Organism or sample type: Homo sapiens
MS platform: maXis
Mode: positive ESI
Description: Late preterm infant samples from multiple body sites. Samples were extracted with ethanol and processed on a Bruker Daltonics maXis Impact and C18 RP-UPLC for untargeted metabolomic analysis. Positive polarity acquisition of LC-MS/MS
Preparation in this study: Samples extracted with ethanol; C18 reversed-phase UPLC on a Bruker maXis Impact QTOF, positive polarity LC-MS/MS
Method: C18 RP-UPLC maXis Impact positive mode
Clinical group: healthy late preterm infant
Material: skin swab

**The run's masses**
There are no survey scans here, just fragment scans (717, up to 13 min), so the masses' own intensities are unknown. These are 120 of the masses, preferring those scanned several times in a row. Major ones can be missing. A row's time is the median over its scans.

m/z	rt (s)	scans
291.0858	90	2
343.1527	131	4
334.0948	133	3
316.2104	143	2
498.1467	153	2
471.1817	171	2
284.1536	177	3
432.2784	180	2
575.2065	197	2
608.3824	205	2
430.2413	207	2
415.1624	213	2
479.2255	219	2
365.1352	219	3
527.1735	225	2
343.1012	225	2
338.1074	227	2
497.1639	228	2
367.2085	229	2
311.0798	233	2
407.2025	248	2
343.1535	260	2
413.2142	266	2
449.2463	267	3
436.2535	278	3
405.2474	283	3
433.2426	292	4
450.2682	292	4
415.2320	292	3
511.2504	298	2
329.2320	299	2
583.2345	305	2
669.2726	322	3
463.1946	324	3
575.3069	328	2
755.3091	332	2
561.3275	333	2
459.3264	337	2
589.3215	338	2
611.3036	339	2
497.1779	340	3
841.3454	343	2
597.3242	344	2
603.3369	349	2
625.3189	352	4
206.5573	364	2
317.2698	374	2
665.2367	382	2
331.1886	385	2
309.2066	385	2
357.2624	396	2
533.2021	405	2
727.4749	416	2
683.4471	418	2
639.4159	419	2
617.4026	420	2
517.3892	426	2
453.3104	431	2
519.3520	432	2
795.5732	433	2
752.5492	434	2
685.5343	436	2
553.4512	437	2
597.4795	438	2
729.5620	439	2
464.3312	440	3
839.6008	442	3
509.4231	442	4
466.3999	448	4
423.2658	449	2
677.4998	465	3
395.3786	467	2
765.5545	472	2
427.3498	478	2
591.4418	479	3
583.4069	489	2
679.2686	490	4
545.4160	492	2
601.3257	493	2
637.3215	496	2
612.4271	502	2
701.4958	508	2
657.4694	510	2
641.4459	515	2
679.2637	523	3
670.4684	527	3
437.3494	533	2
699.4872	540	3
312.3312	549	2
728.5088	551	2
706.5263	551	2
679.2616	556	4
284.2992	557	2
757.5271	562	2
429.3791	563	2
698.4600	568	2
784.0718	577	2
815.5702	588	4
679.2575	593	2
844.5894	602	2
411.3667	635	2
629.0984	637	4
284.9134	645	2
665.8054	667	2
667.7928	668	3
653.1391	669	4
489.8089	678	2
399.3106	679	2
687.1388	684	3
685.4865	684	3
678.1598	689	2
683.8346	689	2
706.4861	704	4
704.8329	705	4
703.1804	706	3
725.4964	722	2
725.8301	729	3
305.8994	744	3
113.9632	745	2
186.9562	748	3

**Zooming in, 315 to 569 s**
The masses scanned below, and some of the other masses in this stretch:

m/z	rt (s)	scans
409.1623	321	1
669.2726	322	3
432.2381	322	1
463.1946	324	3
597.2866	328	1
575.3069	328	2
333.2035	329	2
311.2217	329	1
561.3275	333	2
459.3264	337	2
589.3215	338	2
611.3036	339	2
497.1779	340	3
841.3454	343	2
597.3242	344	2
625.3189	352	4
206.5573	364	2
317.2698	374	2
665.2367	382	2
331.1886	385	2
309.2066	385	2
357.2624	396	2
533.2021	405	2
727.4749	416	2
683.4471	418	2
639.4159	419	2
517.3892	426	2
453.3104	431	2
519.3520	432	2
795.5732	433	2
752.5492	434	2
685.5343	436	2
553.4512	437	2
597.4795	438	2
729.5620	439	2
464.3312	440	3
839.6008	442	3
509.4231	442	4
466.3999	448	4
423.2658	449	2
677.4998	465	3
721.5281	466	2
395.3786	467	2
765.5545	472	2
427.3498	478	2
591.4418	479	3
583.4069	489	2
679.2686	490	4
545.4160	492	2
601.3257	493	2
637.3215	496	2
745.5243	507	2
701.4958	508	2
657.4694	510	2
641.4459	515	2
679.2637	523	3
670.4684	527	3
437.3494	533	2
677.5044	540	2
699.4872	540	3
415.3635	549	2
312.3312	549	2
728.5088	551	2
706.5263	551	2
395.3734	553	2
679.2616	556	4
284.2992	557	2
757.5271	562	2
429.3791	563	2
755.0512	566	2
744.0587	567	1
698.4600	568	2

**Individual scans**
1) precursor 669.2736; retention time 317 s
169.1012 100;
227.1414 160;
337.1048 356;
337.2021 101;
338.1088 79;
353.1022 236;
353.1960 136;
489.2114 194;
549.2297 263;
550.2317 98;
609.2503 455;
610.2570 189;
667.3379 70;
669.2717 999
Best ion formula, uncertain: C30H46NaO15+. (p = 0.69).
Peak assignments: 669.2717 C30H46NaO15+ precursor | 609.2503 C28H42NaO13+ (loss of C2H4O2) | 489.2114 C24H34NaO9+ (loss of C6H12O6) | 169.1012 C13H13+

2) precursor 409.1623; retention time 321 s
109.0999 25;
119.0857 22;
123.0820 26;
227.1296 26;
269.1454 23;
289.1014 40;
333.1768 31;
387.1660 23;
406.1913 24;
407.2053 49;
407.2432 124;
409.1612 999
Best ion formula, uncertain: C22H26NaO6+. This scan alone may not settle the call.

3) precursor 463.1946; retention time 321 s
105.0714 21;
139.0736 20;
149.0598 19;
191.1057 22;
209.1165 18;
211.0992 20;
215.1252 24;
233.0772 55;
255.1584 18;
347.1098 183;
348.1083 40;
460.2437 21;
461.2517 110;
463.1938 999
C22H32NaO9+; most likely C22H32O9 as [M+Na]+. No structure assigned. This scan alone may not settle the call. (p = 0.81).
Peak assignments: 463.1938 C22H32NaO9+ precursor | 347.1098 C16H20NaO7+ (loss of C6H12O2) | 233.0772 C11H14NaO4+ | 215.1252 C9H20NaO4+ | 211.0992 C11H15O4+ | 149.0598 C9H9O2+ | 139.0736 C6H12NaO2+ | 105.0714 C8H9+

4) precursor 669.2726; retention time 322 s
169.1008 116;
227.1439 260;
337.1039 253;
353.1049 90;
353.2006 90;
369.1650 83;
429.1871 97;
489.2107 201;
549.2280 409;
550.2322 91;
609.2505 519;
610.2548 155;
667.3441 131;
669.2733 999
Best ion formula, uncertain: C30H46NaO15+. (p = 0.69).
Peak assignments: 669.2733 C30H46NaO15+ precursor | 609.2505 C28H42NaO13+ (loss of C2H4O2) | 489.2107 C24H34NaO9+ (loss of C6H12O6) | 429.1871 C22H30NaO7+ | 369.1650 C20H26NaO5+ | 353.2006 C19H29O6+ | 227.1439 C16H19O+

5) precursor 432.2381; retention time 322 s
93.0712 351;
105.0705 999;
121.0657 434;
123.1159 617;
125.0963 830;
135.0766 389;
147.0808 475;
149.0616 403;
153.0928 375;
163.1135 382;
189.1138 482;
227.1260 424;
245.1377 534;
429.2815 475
The ion is C24H34NO6+. This scan alone may not settle the call. (p = 0.98).
Peak assignments: 245.1377 C12H21O5+ (loss of C12H13NO) | 227.1260 C12H19O4+ | 189.1138 C9H17O4+ | 163.1135 C11H15O+ | 153.0928 C9H13O2+ | 149.0616 C9H9O2+ | 147.0808 C10H11O+ | 125.0963 C8H13O+ | 123.1159 C9H15+ | 121.0657 C8H9O+ | 105.0705 C8H9+ | 93.0712 C7H9+

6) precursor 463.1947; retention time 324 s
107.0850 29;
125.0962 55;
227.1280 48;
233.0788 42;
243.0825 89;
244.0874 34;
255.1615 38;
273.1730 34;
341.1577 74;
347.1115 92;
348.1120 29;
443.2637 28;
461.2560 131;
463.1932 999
Best ion formula, uncertain: C22H32NaO9+. This scan alone may not settle the call. (p = 0.79).
Peak assignments: 463.1932 C22H32NaO9+ precursor | 347.1115 C16H20NaO7+ (loss of C6H12O2) | 273.1730 C14H25O5+ (loss of C8H7NaO4) | 255.1615 C14H23O4+ | 125.0962 C8H13O+

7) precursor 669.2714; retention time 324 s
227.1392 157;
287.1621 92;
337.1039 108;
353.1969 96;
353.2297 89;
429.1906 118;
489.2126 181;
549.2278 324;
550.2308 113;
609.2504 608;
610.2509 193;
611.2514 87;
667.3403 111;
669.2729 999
Best ion formula, uncertain: C30H46NaO15+. (p = 0.69).
Peak assignments: 669.2729 C30H46NaO15+ precursor | 609.2504 C28H42NaO13+ (loss of C2H4O2) | 489.2126 C24H34NaO9+ (loss of C6H12O6) | 429.1906 C22H30NaO7+ | 227.1392 C14H20NaO+

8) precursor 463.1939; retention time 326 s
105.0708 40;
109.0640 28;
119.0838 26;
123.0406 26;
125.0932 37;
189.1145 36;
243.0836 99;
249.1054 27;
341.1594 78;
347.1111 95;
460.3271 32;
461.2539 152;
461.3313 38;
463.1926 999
Best ion formula, uncertain: C22H32NaO9+. This scan alone may not settle the call. (p = 0.79).
Peak assignments: 463.1926 C22H32NaO9+ precursor | 347.1111 C16H20NaO7+ (loss of C6H12O2) | 189.1145 C9H17O4+ | 125.0932 C6H14NaO+ | 123.0406 C5H8NaO2+ | 105.0708 C8H9+

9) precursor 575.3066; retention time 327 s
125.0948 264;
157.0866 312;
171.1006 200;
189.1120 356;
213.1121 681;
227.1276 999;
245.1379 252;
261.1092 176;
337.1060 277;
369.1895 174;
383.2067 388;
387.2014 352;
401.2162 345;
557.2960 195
Best ion formula, uncertain: C28H47O12+.
Peak assignments: 557.2960 C28H45O11+ (loss of H2O) | 401.2162 C20H33O8+ (loss of C8H14O4) | 387.2014 C19H31O8+ (loss of C9H16O4) | 383.2067 C20H31O7+ (loss of C8H16O5) | 369.1895 C19H29O7+ | 245.1379 C12H21O5+ | 227.1276 C12H19O4+ | 213.1121 C11H17O4+ | 189.1120 C9H17O4+ | 171.1006 C9H15O3+ | 157.0866 C8H13O3+ | 125.0948 C8H13O+

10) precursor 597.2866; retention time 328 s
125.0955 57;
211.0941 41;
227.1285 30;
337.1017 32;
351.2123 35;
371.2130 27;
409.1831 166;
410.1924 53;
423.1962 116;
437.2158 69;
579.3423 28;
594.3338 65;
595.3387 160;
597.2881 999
Best ion formula, uncertain: C28H46NaO12+.
Peak assignments: 597.2881 C28H46NaO12+ precursor | 423.1962 C20H32NaO8+ (loss of C8H14O4) | 351.2123 C18H32NaO5+ | 211.0941 C9H16NaO4+

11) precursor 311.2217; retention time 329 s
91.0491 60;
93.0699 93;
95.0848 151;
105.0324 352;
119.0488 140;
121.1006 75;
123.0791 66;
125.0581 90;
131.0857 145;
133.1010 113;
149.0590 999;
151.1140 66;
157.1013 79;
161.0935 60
The ion is C18H31O4+. This scan alone may not settle the call. (p = 0.94).
Peak assignments: 157.1013 C12H13+ | 149.0590 C9H9O2+ | 133.1010 C10H13+ (loss of C8H18O4) | 131.0857 C10H11+ | 125.0581 C7H9O2+ (loss of C11H22O2) | 123.0791 C8H11O+ (loss of C10H20O3) | 121.1006 C9H13+ (loss of C9H18O4) | 119.0488 C8H7O+ | 105.0324 C7H5O+ | 95.0848 C7H11+ | 93.0699 C7H9+

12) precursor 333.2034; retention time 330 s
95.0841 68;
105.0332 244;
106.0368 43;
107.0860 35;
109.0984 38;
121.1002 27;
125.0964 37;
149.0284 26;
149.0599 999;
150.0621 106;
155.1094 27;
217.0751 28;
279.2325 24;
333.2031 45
Best ion formula, uncertain: C20H29O4+. This scan alone may not settle the call. (p = 0.83).
Peak assignments: 333.2031 C20H29O4+ precursor | 149.0599 C9H9O2+ (loss of C11H20O2) | 105.0332 C7H5O+ | 95.0841 C7H11+

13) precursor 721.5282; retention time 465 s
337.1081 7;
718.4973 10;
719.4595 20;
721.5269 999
Best ion formula, uncertain: C40H74NaO9+. This ion alone may not settle the call.

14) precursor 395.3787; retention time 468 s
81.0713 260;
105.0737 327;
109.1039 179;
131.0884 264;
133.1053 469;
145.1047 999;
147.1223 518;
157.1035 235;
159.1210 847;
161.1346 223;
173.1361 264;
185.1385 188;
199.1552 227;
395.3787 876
Small ions: 81.0713 C6H9+. Formula: undetermined. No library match.

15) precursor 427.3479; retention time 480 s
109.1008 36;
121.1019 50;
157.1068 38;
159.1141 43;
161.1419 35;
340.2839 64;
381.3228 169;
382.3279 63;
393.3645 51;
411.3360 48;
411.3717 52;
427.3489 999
Small ions: 161.1419 C6H17N4O+, 121.1019 C9H13+. Formula: undetermined. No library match.

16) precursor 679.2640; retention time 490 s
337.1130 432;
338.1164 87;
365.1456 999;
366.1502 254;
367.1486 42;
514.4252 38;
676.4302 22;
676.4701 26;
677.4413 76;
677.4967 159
Tentative formulas, best first: C33H43O15+ 0.21. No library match.

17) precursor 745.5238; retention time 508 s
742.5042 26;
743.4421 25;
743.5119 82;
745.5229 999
Best ion formula, uncertain: C38H79KN2O7P+. This ion alone may not settle the call.

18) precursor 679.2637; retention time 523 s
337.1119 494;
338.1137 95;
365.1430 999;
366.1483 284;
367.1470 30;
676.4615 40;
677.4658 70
Tentative formulas, best first: C33H43O15+ 0.23. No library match.

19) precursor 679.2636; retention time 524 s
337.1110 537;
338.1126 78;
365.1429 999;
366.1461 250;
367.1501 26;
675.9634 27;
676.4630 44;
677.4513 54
Tentative formulas, best first: C33H43O15+ 0.20. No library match.

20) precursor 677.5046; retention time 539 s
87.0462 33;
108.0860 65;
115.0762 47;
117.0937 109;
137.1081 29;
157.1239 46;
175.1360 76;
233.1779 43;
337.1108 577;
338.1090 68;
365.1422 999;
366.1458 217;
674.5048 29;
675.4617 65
Best ion formula, uncertain: C37H70N2NaO7+. This scan alone may not settle the call.

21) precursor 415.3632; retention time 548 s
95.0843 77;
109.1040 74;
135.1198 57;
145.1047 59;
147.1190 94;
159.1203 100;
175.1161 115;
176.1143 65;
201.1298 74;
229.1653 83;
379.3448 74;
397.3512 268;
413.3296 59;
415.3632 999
Losses from the precursor: H2O to 397.3512, 2 H2O to 379.3448. Formula: undetermined. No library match.

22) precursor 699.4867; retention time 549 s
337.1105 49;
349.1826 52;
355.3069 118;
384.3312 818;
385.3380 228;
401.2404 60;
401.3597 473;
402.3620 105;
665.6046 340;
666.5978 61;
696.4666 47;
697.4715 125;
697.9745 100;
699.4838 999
Tentatively the lipid PC 30:4 (C38H68NO8P, [M+H]+). The selected precursor is its M+1 isotope peak. (p = 0.62)

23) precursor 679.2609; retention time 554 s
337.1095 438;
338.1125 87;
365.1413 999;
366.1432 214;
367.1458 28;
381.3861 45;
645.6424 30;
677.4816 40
Tentative formulas, best first: C33H43O15+ 0.42. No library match.

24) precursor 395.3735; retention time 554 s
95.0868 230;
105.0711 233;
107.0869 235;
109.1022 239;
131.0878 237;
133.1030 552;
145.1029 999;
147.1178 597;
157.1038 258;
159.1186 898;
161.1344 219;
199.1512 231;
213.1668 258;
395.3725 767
Small ions: 109.1022 C8H13+, 107.0869 C8H11+, 95.0868 C7H11+. Formula: undetermined. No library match.

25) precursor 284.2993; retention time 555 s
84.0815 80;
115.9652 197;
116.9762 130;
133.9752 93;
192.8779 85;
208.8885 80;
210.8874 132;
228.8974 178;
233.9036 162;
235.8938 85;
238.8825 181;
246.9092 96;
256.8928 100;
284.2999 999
Likely inorganic or metal-containing ion. This scan alone may not settle the call. (p = 0.78)

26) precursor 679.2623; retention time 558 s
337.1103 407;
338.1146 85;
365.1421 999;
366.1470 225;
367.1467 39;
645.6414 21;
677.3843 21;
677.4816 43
Tentative formulas, best first: C33H43O15+ 0.32. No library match.

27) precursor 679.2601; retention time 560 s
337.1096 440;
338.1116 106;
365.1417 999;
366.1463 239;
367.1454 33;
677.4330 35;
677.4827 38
Tentative formulas, best first: C33H43O15+ 0.33. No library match.

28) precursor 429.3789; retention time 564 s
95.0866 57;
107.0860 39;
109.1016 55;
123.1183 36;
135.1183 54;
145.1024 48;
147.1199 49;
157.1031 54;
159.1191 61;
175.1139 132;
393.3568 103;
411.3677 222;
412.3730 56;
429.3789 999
Tentatively CCC(CCC(C)C1CCC2C3C(=O)C=C4CC(O)CCC4(C)C3CCC12C)C(C)C or a related isomer (C29H48O2, [M+H]+). (p = 0.51). Likely class: Steroids and steroid derivatives.
Peak assignments: 411.3677 C29H47O+ (loss of H2O) | 393.3568 C29H45+ (loss of 2 H2O) | 175.1139 C12H15O+ | 157.1031 C12H13+ | 145.1024 C11H13+ | 135.1183 C10H15+ | 123.1183 C9H15+ | 109.1016 C8H13+ | 107.0860 C8H11+ | 95.0866 C7H11+
Possible structures for C29H48O2 [M+H]+ (probability): 0.35 CCC(CCC(C)C1CCC2C3C(=O)C=C4CC(O)CCC4(C)C3CCC12C)C(C)C | 0.07 CCC(CCC(C)C1CCC2C3C(C=O)=C4CC(O)CCC4(C)C3CCC12C)C(C)C | 0.05 Stigmastane-3,6-dione, CCC(CCC(C)C1CCC2C3CC(=O)C4CC(=O)CCC4(C)C3CCC12C)C(C)C | 0.53 none of these

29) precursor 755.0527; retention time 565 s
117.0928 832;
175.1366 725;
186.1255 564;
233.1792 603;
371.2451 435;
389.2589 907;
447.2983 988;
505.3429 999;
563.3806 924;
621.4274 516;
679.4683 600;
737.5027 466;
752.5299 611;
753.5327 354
Small ions: 117.0928 C6H13O2+. Formula: undetermined. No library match.

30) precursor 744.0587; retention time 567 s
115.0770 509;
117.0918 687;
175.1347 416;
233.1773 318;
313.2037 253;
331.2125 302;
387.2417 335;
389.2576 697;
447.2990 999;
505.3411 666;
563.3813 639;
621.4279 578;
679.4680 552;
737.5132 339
Formula: undetermined. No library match.

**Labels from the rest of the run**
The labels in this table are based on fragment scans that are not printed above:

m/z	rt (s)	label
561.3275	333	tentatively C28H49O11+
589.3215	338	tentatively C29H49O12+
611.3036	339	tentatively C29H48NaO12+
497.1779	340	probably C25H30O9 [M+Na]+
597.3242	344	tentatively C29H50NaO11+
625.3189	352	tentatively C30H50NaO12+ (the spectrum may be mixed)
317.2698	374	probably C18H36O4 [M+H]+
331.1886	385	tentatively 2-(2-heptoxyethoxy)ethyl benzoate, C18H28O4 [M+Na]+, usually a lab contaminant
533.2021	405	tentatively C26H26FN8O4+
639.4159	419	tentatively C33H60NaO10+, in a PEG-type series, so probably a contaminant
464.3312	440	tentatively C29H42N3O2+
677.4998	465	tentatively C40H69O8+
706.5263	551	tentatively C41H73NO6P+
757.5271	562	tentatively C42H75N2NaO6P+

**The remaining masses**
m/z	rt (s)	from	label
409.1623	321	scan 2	tentatively C22H26NaO6+
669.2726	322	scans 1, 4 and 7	tentatively C30H46NaO15+
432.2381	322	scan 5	probably C24H34NO6+
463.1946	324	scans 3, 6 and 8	probably C22H32O9 [M+Na]+
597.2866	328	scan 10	tentatively C28H46NaO12+
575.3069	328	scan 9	tentatively C28H47O12+
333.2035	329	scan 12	tentatively C20H29O4+
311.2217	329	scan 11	probably C18H31O4+
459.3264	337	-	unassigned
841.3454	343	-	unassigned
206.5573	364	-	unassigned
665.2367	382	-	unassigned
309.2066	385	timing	probably [M+H]+ of the molecule that gives 331.1886 (tentatively 2-(2-heptoxyethoxy)ethyl benzoate), usually a lab contaminant
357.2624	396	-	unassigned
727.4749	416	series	probably a PEG-type polymer or detergent, in a series 44.026 Da apart in neutral mass
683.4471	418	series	probably a PEG-type polymer or detergent, in a series 44.026 Da apart in neutral mass
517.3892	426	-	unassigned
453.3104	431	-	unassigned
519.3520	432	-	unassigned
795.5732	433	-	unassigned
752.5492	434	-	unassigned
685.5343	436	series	probably a PEG-type polymer or detergent, in a series 44.026 Da apart in neutral mass
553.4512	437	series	probably a PEG-type polymer or detergent, in a series 44.026 Da apart in neutral mass
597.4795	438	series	probably a PEG-type polymer or detergent, in a series 44.026 Da apart in neutral mass
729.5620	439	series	probably a PEG-type polymer or detergent, in a series 44.026 Da apart in neutral mass
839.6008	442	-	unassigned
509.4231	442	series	probably a PEG-type polymer or detergent, in a series 44.026 Da apart in neutral mass
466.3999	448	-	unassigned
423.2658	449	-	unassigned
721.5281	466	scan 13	tentatively C40H74NaO9+
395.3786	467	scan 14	unassigned
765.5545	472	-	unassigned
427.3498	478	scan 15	unassigned
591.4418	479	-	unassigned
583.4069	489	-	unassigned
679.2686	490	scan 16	unassigned
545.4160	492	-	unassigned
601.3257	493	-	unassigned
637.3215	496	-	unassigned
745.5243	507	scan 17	tentatively C38H79KN2O7P+
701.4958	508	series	probably a PEG-type polymer or detergent, in a series 44.026 Da apart in neutral mass
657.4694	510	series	probably a PEG-type polymer or detergent, in a series 44.026 Da apart in neutral mass
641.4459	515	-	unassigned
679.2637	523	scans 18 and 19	unassigned
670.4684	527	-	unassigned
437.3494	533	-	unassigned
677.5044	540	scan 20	tentatively C37H70N2NaO7+
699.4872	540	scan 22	perhaps an isotope peak of C38H69NO8P+
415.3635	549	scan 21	unassigned
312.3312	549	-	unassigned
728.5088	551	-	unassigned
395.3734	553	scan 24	unassigned
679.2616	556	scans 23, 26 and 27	unassigned
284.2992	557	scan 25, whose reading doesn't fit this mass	unassigned
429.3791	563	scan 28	tentatively CCC(CCC(C)C1CCC2C3C(=O)C=C4CC(O)CCC4(C)C3CCC12C)C(C)C or an isomer, C29H48O2 [M+H]+
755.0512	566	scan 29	unassigned
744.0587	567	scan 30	unassigned
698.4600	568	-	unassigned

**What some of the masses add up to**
- At 385 s, 2 masses probably come from one molecule, tentatively 2-(2-heptoxyethoxy)ethyl benzoate (C18H28O4), usually a lab contaminant: 331.1886 [M+Na]+ and 309.2066 [M+H]+.